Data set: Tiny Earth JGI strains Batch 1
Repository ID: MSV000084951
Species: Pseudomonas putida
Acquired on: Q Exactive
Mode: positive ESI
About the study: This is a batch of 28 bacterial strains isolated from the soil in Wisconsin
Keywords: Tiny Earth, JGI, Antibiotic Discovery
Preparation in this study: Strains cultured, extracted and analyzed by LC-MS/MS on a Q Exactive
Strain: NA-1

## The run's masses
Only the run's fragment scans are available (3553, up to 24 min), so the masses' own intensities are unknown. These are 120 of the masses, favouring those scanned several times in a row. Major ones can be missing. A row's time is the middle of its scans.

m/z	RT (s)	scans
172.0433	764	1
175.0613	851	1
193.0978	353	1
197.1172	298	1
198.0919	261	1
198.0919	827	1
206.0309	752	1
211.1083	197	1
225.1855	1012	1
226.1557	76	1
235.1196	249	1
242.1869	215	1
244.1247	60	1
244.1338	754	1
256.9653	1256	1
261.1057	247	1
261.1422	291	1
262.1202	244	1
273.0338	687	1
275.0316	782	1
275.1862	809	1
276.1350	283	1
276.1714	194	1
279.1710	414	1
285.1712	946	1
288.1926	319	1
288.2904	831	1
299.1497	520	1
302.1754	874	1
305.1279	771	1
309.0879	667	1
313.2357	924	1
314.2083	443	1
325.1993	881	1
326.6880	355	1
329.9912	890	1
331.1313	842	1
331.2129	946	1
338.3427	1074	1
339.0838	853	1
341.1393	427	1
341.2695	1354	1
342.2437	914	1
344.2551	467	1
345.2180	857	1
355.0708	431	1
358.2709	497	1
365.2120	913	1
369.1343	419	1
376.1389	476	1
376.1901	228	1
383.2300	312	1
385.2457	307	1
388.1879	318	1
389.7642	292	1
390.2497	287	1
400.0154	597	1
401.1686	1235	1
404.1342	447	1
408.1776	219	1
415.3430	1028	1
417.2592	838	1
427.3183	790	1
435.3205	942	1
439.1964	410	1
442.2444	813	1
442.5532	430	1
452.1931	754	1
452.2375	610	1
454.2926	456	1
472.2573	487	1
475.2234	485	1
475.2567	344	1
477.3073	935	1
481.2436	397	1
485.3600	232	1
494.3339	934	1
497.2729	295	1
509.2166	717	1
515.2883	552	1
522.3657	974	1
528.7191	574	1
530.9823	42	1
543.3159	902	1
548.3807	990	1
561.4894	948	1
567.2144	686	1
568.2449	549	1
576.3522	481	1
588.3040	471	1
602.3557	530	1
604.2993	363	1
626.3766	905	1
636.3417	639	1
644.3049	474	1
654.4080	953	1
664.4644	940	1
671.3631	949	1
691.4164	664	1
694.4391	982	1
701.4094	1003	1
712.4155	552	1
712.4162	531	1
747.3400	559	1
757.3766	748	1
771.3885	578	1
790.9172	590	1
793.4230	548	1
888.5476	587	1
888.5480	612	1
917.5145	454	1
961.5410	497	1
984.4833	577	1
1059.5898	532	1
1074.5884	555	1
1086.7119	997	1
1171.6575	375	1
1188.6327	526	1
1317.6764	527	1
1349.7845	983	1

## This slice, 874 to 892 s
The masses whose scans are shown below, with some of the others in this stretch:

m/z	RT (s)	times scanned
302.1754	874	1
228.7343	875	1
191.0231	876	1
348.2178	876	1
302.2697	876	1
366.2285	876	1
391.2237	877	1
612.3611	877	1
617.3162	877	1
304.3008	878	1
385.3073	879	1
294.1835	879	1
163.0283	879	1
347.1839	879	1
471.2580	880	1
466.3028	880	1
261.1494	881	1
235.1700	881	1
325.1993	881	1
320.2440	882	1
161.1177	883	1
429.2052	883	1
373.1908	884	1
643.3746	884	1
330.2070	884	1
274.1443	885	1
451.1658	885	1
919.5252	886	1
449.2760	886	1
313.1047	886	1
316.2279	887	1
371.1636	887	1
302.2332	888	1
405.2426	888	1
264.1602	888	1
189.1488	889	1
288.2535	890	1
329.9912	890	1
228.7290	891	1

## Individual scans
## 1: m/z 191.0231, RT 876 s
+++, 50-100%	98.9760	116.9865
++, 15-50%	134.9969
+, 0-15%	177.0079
Likely calcium adduct ion: CaC5H11O5+.

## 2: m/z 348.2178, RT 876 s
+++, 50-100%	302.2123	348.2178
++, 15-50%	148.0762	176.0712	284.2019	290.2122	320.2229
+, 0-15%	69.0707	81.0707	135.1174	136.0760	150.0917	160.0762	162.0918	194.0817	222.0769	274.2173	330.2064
Composition C20H30NO4+; not identified further.
Annotated peaks: 348.2178 C20H30NO4+ (precursor) | 320.2229 C19H30NO3+ loss of CO | 302.2123 C19H28NO2+ loss of CH2O2 | 290.2122 C18H28NO2+ loss of C2H2O2 | 284.2019 C19H26NO+ loss of CH2O2 + H2O | 274.2173 C18H28NO+ loss of C2H2O3 | 222.0769 C11H12NO4+ | 194.0817 C10H12NO3+ | 176.0712 C10H10NO2+ | 162.0918 C10H12NO+ | 160.0762 C10H10NO+ | 150.0917 C9H12NO+ | 148.0762 C9H10NO+ | 136.0760 C8H10NO+ | 135.1174 C10H15+ | 81.0707 C6H9+ | 69.0707 C5H9+

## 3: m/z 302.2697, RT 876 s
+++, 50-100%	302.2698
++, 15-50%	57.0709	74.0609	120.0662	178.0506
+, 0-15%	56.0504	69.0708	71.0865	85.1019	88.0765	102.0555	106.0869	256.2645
Likely formula C17H35NO3 ([M+H]+, ion C17H36NO3+). Likely class: Carboxylic acids and derivatives.
Annotated peaks: 302.2698 C17H36NO3+ (precursor) | 256.2645 C16H34NO+ loss of CH2O2 | 120.0662 C4H10NO3+ | 106.0869 C4H12NO2+ | 102.0555 C4H8NO2+ | 88.0765 C4H10NO+ | 85.1019 C6H13+ | 74.0609 C3H8NO+ | 71.0865 C5H11+ | 69.0708 C5H9+ | 57.0709 C4H9+ | 56.0504 C3H6N+

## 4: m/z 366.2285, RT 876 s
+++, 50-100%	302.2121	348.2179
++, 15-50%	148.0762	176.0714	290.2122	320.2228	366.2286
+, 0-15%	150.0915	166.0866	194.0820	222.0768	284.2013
Likely formula C20H31NO5 ([M+H]+, ion C20H32NO5+).
Annotated peaks: 366.2286 C20H32NO5+ (precursor) | 348.2179 C20H30NO4+ loss of H2O | 320.2228 C19H30NO3+ loss of CH2O2 | 302.2121 C19H28NO2+ loss of CH2O2 + H2O | 290.2122 C18H28NO2+ loss of C2H4O3 | 284.2013 C19H26NO+ | 222.0768 C11H12NO4+ | 194.0820 C10H12NO3+ | 176.0714 C10H10NO2+ | 166.0866 C9H12NO2+ | 150.0915 C9H12NO+ | 148.0762 C9H10NO+

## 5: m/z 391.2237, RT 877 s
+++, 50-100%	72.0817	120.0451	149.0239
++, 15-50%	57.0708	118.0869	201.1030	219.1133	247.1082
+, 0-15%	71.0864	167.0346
Low-mass fragments fit 118.0869 C5H12NO2+, 71.0864 C5H11+. No formula scored well. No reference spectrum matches.

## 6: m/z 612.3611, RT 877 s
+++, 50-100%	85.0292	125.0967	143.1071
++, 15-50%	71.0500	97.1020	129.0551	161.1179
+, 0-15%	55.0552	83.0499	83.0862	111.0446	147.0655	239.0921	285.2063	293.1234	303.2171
Likely formula C28H50O13 ([M+NH4]+, ion C28H54NO13+).
Annotated peaks: 303.2171 C16H31O5+ | 293.1234 C12H21O8+ | 285.2063 C16H29O4+ | 239.0921 C12H15O5+ | 161.1179 C8H17O3+ | 147.0655 C6H11O4+ | 143.1071 C8H15O2+ | 129.0551 C6H9O3+ | 125.0967 C8H13O+ | 111.0446 C6H7O2+ | 97.1020 C7H13+ | 85.0292 C4H5O2+ | 83.0862 C6H11+ | 83.0499 C5H7O+ | 71.0500 C4H7O+ | 55.0552 C4H7+
Ranked candidates for C28H50O13 [M+NH4]+: CCCCCC(CC(=O)O)OC(=O)CC(CCCCC)OC1OC(C)C(O)C(O)C1OC1OC(C)C(O)C(O)C1O (in silico) (0.19) | something else (0.81)

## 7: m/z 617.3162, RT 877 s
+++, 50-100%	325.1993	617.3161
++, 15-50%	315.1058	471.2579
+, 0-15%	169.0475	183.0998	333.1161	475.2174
Elutes with scan 6, and the two masses fit one molecule, C28H50O13, as [M+NH4]+ there and [M+Na]+ here. So this ion is probably C28H50NaO13+.
Annotated peaks: 617.3161 C28H50NaO13+ (precursor) | 475.2174 C20H36NaO11+ | 471.2579 C22H40NaO9+ | 333.1161 C12H22NaO9+ | 325.1993 C16H30NaO5+ | 315.1058 C12H20NaO8+ | 183.0998 C8H16NaO3+ | 169.0475 C6H10NaO4+

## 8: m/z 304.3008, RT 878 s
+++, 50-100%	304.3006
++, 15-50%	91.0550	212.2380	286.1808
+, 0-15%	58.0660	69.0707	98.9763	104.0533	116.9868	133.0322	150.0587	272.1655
Composition C21H38N+; not identified further. Likely class: Benzene and substituted derivatives.
Annotated peaks: 304.3006 C21H38N+ (precursor) | 212.2380 C14H30N+ loss of C7H8 | 91.0550 C7H7+ | 69.0707 C5H9+ | 58.0660 C3H8N+

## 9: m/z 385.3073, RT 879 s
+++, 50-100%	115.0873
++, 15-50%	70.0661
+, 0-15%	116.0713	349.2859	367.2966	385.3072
Likely formula C21H40N2O4 ([M+H]+, ion C21H41N2O4+). Likely class: Carboxylic acids and derivatives.
Annotated peaks: 385.3072 C21H41N2O4+ (precursor) | 367.2966 C21H39N2O3+ loss of H2O | 349.2859 C21H37N2O2+ loss of 2 H2O | 116.0713 C5H10NO2+ | 115.0873 C5H11N2O+ | 70.0661 C4H8N+

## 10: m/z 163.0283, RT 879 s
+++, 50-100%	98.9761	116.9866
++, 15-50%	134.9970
Reads as inorganic or metal-containing ion.

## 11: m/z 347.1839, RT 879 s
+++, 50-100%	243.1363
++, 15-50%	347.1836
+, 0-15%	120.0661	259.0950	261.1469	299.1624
Best ion formula, uncertain: C18H28NaO5+. This scan alone may not settle the call.
Annotated peaks: 347.1836 C18H28NaO5+ (precursor) | 299.1624 C17H24NaO3+ loss of CH4O2 | 261.1469 C14H22NaO3+ loss of C4H6O2 | 259.0950 C13H16NaO4+ loss of C5H12O | 243.1363 C14H20NaO2+

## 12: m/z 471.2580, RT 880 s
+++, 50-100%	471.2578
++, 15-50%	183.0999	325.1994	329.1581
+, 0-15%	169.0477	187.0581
Best ion formula, uncertain: C22H40NaO9+.
Annotated peaks: 471.2578 C22H40NaO9+ (precursor) | 329.1581 C14H26NaO7+ | 325.1994 C16H30NaO5+ | 187.0581 C6H12NaO5+ | 183.0999 C8H16NaO3+ | 169.0477 C6H10NaO4+
Ranked candidates for C22H40O9 [M+Na]+: CCCCCC(CC(=O)O)OC(=O)CC(CCCCC)OC1OC(C)C(O)C(O)C1O (0.14) | something else (0.86)

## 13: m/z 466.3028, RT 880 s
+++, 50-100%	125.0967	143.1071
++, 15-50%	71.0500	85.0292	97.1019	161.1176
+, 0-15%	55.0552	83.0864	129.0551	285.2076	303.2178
Best ion formula, uncertain: C22H44NO9+.
Annotated peaks: 303.2178 C16H31O5+ | 285.2076 C16H29O4+ | 161.1176 C8H17O3+ | 143.1071 C8H15O2+ | 129.0551 C6H9O3+ | 125.0967 C8H13O+ | 97.1019 C7H13+ | 85.0292 C4H5O2+ | 83.0864 C6H11+ | 71.0500 C4H7O+ | 55.0552 C4H7+

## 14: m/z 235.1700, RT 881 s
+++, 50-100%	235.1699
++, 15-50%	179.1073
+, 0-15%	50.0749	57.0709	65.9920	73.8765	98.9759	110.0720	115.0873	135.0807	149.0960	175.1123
Likely formula C15H22O2 ([M+H]+, ion C15H23O2+).
Annotated peaks: 235.1699 C15H23O2+ (precursor) | 179.1073 C11H15O2+ loss of C4H8 | 175.1123 C12H15O+ loss of C3H8O | 149.0960 C10H13O+ loss of C5H10O | 135.0807 C9H11O+ | 57.0709 C4H9+
Ranked candidates for C15H22O2 [M+H]+: 3,5-Ditert-butyl-4-hydroxybenzaldehyde, CC(C)(C)c1cc(C=O)cc(C(C)(C)C)c1O (0.35) | something else (0.65)

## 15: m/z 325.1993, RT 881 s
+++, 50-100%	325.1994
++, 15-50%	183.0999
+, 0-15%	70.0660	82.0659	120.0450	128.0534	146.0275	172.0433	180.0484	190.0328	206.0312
Composition C16H30NaO5+; not identified further. This ion alone may not settle the call.

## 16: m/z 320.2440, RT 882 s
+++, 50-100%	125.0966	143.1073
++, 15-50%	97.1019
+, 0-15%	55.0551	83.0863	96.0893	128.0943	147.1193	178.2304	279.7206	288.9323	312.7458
[M+NH4]+ of C16H30O5, probably Gemcabene, CC(C)(CCCCOCCCCC(C)(C)C(=O)O)C(=O)O. Likely class: Fatty Acyls.
Annotated peaks: 143.1073 C8H15O2+ | 125.0966 C8H13O+ | 97.1019 C7H13+ | 83.0863 C6H11+ | 55.0551 C4H7+
Ranked candidates for C16H30O5 [M+NH4]+: Gemcabene, CC(C)(CCCCOCCCCC(C)(C)C(=O)O)C(=O)O (0.71) | something else (0.29)

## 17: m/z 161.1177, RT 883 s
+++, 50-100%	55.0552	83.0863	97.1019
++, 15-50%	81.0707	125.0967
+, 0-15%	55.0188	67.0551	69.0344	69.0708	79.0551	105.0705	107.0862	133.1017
Likely formula C8H16O3 ([M+H]+, ion C8H17O3+).
Annotated peaks: 125.0967 C8H13O+ loss of 2 H2O | 107.0862 C8H11+ loss of 3 H2O | 97.1019 C7H13+ loss of CH2O2 + H2O | 83.0863 C6H11+ loss of C2H6O3 | 81.0707 C6H9+ | 79.0551 C6H7+ | 69.0708 C5H9+ loss of C3H8O3 | 69.0344 C4H5O+ | 67.0551 C5H7+ | 55.0552 C4H7+ | 55.0188 C3H3O+
Ranked candidates for C8H16O3 [M+H]+: 8-Hydroxyoctanoic acid, O=C(O)CCCCCCCO (0.17) | 7-Hydroxyoctanoic acid, CC(O)CCCCCC(=O)O (0.06) | 3-Hydroxyoctanoic acid, CCCCCC(O)CC(=O)O (0.05) | something else (0.72)

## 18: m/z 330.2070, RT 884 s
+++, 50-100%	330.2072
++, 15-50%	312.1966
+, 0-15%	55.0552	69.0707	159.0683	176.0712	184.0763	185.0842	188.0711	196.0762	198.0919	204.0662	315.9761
Composition C20H28NO3+; not identified further.
Annotated peaks: 330.2072 C20H28NO3+ (precursor) | 312.1966 C20H26NO2+ loss of H2O | 204.0662 C11H10NO3+ | 198.0919 C13H12NO+ | 188.0711 C11H10NO2+ | 185.0842 C12H11NO+• | 184.0763 C12H10NO+ | 176.0712 C10H10NO2+ | 159.0683 C10H9NO+• | 69.0707 C5H9+ | 55.0552 C4H7+

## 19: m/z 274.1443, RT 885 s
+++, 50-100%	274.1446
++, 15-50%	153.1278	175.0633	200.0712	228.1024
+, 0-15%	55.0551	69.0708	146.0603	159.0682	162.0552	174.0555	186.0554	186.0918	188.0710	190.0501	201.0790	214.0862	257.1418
Likely formula C16H19NO3 ([M+H]+, ion C16H20NO3+).
Annotated peaks: 274.1446 C16H20NO3+ (precursor) | 257.1418 C16H19NO2+• | 228.1024 C14H14NO2+ loss of C2H6O | 214.0862 C13H12NO2+ loss of C3H8O | 201.0790 C12H11NO2+• | 200.0712 C12H10NO2+ loss of C4H10O | 190.0501 C10H8NO3+ loss of C6H12 | 188.0710 C11H10NO2+ loss of C5H10O | 186.0918 C12H12NO+ loss of C4H8O2 | 186.0554 C11H8NO2+ loss of C5H12O | 175.0633 C10H9NO2+• | 174.0555 C10H8NO2+ | 162.0552 C9H8NO2+ | 159.0682 C10H9NO+• | 153.1278 C10H17O+ | 146.0603 C9H8NO+ | 69.0708 C5H9+ | 55.0551 C4H7+

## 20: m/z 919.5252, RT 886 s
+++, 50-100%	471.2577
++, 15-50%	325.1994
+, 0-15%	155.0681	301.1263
Best ion formula, uncertain: C44H80NaO18+. This ion alone may not settle the call.
Annotated peaks: 471.2577 C22H40NaO9+ | 325.1994 C16H30NaO5+ | 301.1263 C12H22NaO7+ | 155.0681 C6H12NaO3+

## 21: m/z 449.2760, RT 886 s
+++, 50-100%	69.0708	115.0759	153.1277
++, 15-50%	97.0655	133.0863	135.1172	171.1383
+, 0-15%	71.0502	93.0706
Likely formula C22H40O9 ([M+H]+, ion C22H41O9+).
Annotated peaks: 171.1383 C10H19O2+ | 153.1277 C10H17O+ | 135.1172 C10H15+ | 133.0863 C6H13O3+ | 115.0759 C6H11O2+ | 97.0655 C6H9O+ | 93.0706 C7H9+ | 71.0502 C4H7O+ | 69.0708 C5H9+
Ranked candidates for C22H40O9 [M+H]+: CCCCCCCC(CC(=O)O)OC(=O)CC(CCC)OC1OC(C)C(O)C(O)C1O (0.42) | something else (0.58)

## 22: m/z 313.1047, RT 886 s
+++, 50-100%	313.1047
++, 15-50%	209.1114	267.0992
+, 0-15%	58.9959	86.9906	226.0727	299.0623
Likely formula C14H20N2O2S2 ([M+H]+, ion C14H21N2O2S2+).
Annotated peaks: 313.1047 C14H21N2O2S2+ (precursor) | 267.0992 C13H19N2S2+ loss of CH2O2 | 226.0727 C11H16NS2+ loss of C3H5NO2 | 209.1114 C11H17N2S+ | 86.9906 C3H3OS+ | 58.9959 C2H3S+

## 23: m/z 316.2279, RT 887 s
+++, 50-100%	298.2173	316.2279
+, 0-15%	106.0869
Likely formula C20H29NO2 ([M+H]+, ion C20H30NO2+). Likely class: Quinolines and derivatives.
Annotated peaks: 316.2279 C20H30NO2+ (precursor) | 298.2173 C20H28NO+ loss of H2O | 106.0869 C4H12NO2+

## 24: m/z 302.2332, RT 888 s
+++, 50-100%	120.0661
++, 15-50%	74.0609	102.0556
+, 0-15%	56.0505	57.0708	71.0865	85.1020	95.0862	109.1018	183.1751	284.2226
Likely formula C16H31NO4 ([M+H]+, ion C16H32NO4+). Likely class: Carboxylic acids and derivatives.
Annotated peaks: 284.2226 C16H30NO3+ loss of H2O | 183.1751 C12H23O+ | 120.0661 C4H10NO3+ | 109.1018 C8H13+ | 102.0556 C4H8NO2+ | 95.0862 C7H11+ | 85.1020 C6H13+ | 74.0609 C3H8NO+ | 71.0865 C5H11+ | 57.0708 C4H9+ | 56.0505 C3H6N+
Ranked candidates for C16H31NO4 [M+H]+: Thr-C12:0, CCCCCCCCCCCC(=O)NC(C(=O)O)C(C)O (0.21) | something else (0.79)

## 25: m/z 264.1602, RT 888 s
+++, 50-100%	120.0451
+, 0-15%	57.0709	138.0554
Likely formula C15H21NO3 ([M+H]+, ion C15H22NO3+). Likely class: Benzene and substituted derivatives.
Annotated peaks: 138.0554 C7H8NO2+ | 120.0451 C7H6NO+ | 57.0709 C4H9+
Ranked candidates for C15H21NO3 [M+H]+: N-octanoylanthranilic acid, CCCCCCCC(=O)Nc1ccccc1C(=O)O (0.35) | octanoyl 2-aminobenzoate, CCCCCCCC(=O)OC(=O)c1ccccc1N (0.07) | something else (0.58)

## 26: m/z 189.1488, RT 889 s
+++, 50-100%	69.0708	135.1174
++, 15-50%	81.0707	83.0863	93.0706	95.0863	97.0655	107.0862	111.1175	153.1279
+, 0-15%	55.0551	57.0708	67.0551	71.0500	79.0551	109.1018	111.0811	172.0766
Likely formula C10H20O3 ([M+H]+, ion C10H21O3+).
Annotated peaks: 153.1279 C10H17O+ loss of 2 H2O | 135.1174 C10H15+ loss of 3 H2O | 111.1175 C8H15+ loss of C2H6O3 | 111.0811 C7H11O+ | 109.1018 C8H13+ | 107.0862 C8H11+ | 97.0655 C6H9O+ | 95.0863 C7H11+ | 93.0706 C7H9+ | 83.0863 C6H11+ | 81.0707 C6H9+ | 79.0551 C6H7+ | 71.0500 C4H7O+ | 69.0708 C5H9+ | 67.0551 C5H7+ | 57.0708 C4H9+ | 55.0551 C4H7+
Ranked candidates for C10H20O3 [M+H]+: 10-Hydroxydecanoic acid, O=C(O)CCCCCCCCCO (0.06) | 3-Hydroxydecanoic acid, CCCCCCCC(O)CC(=O)O (0.05) | something else (0.89)

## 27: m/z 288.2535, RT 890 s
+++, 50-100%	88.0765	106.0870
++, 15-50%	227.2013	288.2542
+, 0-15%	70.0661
Level 2: Lauryl diethanolamide | C16H33NO3 | [M+H]+ | CCCCCCCCCCCC(=O)N(CCO)CCO Chain isomers are possible. Belongs to Lipids and lipid-like molecules / Fatty Acyls.
Annotated peaks: 288.2542 C16H34NO3+ (precursor) | 227.2013 C14H27O2+ loss of C2H7NO | 106.0870 C4H12NO2+ | 88.0765 C4H10NO+ | 70.0661 C4H8N+

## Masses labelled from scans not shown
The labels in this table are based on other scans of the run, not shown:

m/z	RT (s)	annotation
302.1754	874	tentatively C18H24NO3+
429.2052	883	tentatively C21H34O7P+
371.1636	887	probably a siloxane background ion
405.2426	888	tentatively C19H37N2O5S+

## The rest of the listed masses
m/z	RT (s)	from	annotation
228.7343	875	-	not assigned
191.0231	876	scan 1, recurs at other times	probably a calcium adduct ion (perhaps background, or a peak's tail)
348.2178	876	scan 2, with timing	probably [M+H-H2O]+ of the molecule that gives 366.2285 (C20H31NO5)
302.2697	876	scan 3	probably C17H35NO3 [M+H]+
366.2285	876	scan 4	probably C20H31NO5 [M+H]+
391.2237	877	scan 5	not assigned
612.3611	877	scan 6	probably C28H50O13 [M+NH4]+
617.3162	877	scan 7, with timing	probably [M+Na]+ of the molecule that gives 612.3611 (C28H50O13)
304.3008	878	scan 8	C21H38N+
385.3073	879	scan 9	probably C21H40N2O4 [M+H]+
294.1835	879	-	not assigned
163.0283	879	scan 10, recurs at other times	probably an inorganic or metal-containing ion (perhaps background, or a peak's tail)
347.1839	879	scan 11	tentatively C18H28NaO5+
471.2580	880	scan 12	tentatively C22H40NaO9+
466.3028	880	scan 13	tentatively C22H44NO9+
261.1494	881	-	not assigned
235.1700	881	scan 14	probably C15H22O2 [M+H]+
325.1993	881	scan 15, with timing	probably [M+Na]+ of the molecule that gives 320.2440 (likely Gemcabene)
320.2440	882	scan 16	likely Gemcabene, C16H30O5 [M+NH4]+
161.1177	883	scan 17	probably C8H16O3 [M+H]+
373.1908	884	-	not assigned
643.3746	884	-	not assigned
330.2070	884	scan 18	C20H28NO3+
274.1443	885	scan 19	probably C16H19NO3 [M+H]+
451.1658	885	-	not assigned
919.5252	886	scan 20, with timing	probably [2M+Na]+ of the molecule that gives 449.2760 (C22H40O9)
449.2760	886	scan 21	probably C22H40O9 [M+H]+
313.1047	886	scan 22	probably C14H20N2O2S2 [M+H]+
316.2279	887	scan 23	probably C20H29NO2 [M+H]+
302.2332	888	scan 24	probably C16H31NO4 [M+H]+
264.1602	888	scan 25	probably C15H21NO3 [M+H]+
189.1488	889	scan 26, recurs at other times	probably C10H20O3 [M+H]+ (perhaps background, or a peak's tail)
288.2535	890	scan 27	putatively Lauryl diethanolamide or an isomer, C16H33NO3 [M+H]+, usually a lab contaminant
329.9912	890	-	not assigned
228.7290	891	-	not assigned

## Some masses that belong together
- At 876 s, 2 masses probably come from one molecule, C20H31NO5: 366.2285 [M+H]+ and 348.2178 [M+H-H2O]+.
- At 877 s, 2 masses probably come from one molecule, C28H50O13: 612.3611 [M+NH4]+ and 617.3162 [M+Na]+.
- At 882 s, 2 masses probably come from one molecule, likely Gemcabene (C16H30O5): 320.2440 [M+NH4]+ and 325.1993 [M+Na]+.
- At 886 s, 2 masses probably come from one molecule, C22H40O9: 449.2760 [M+H]+ and 919.5252 [2M+Na]+.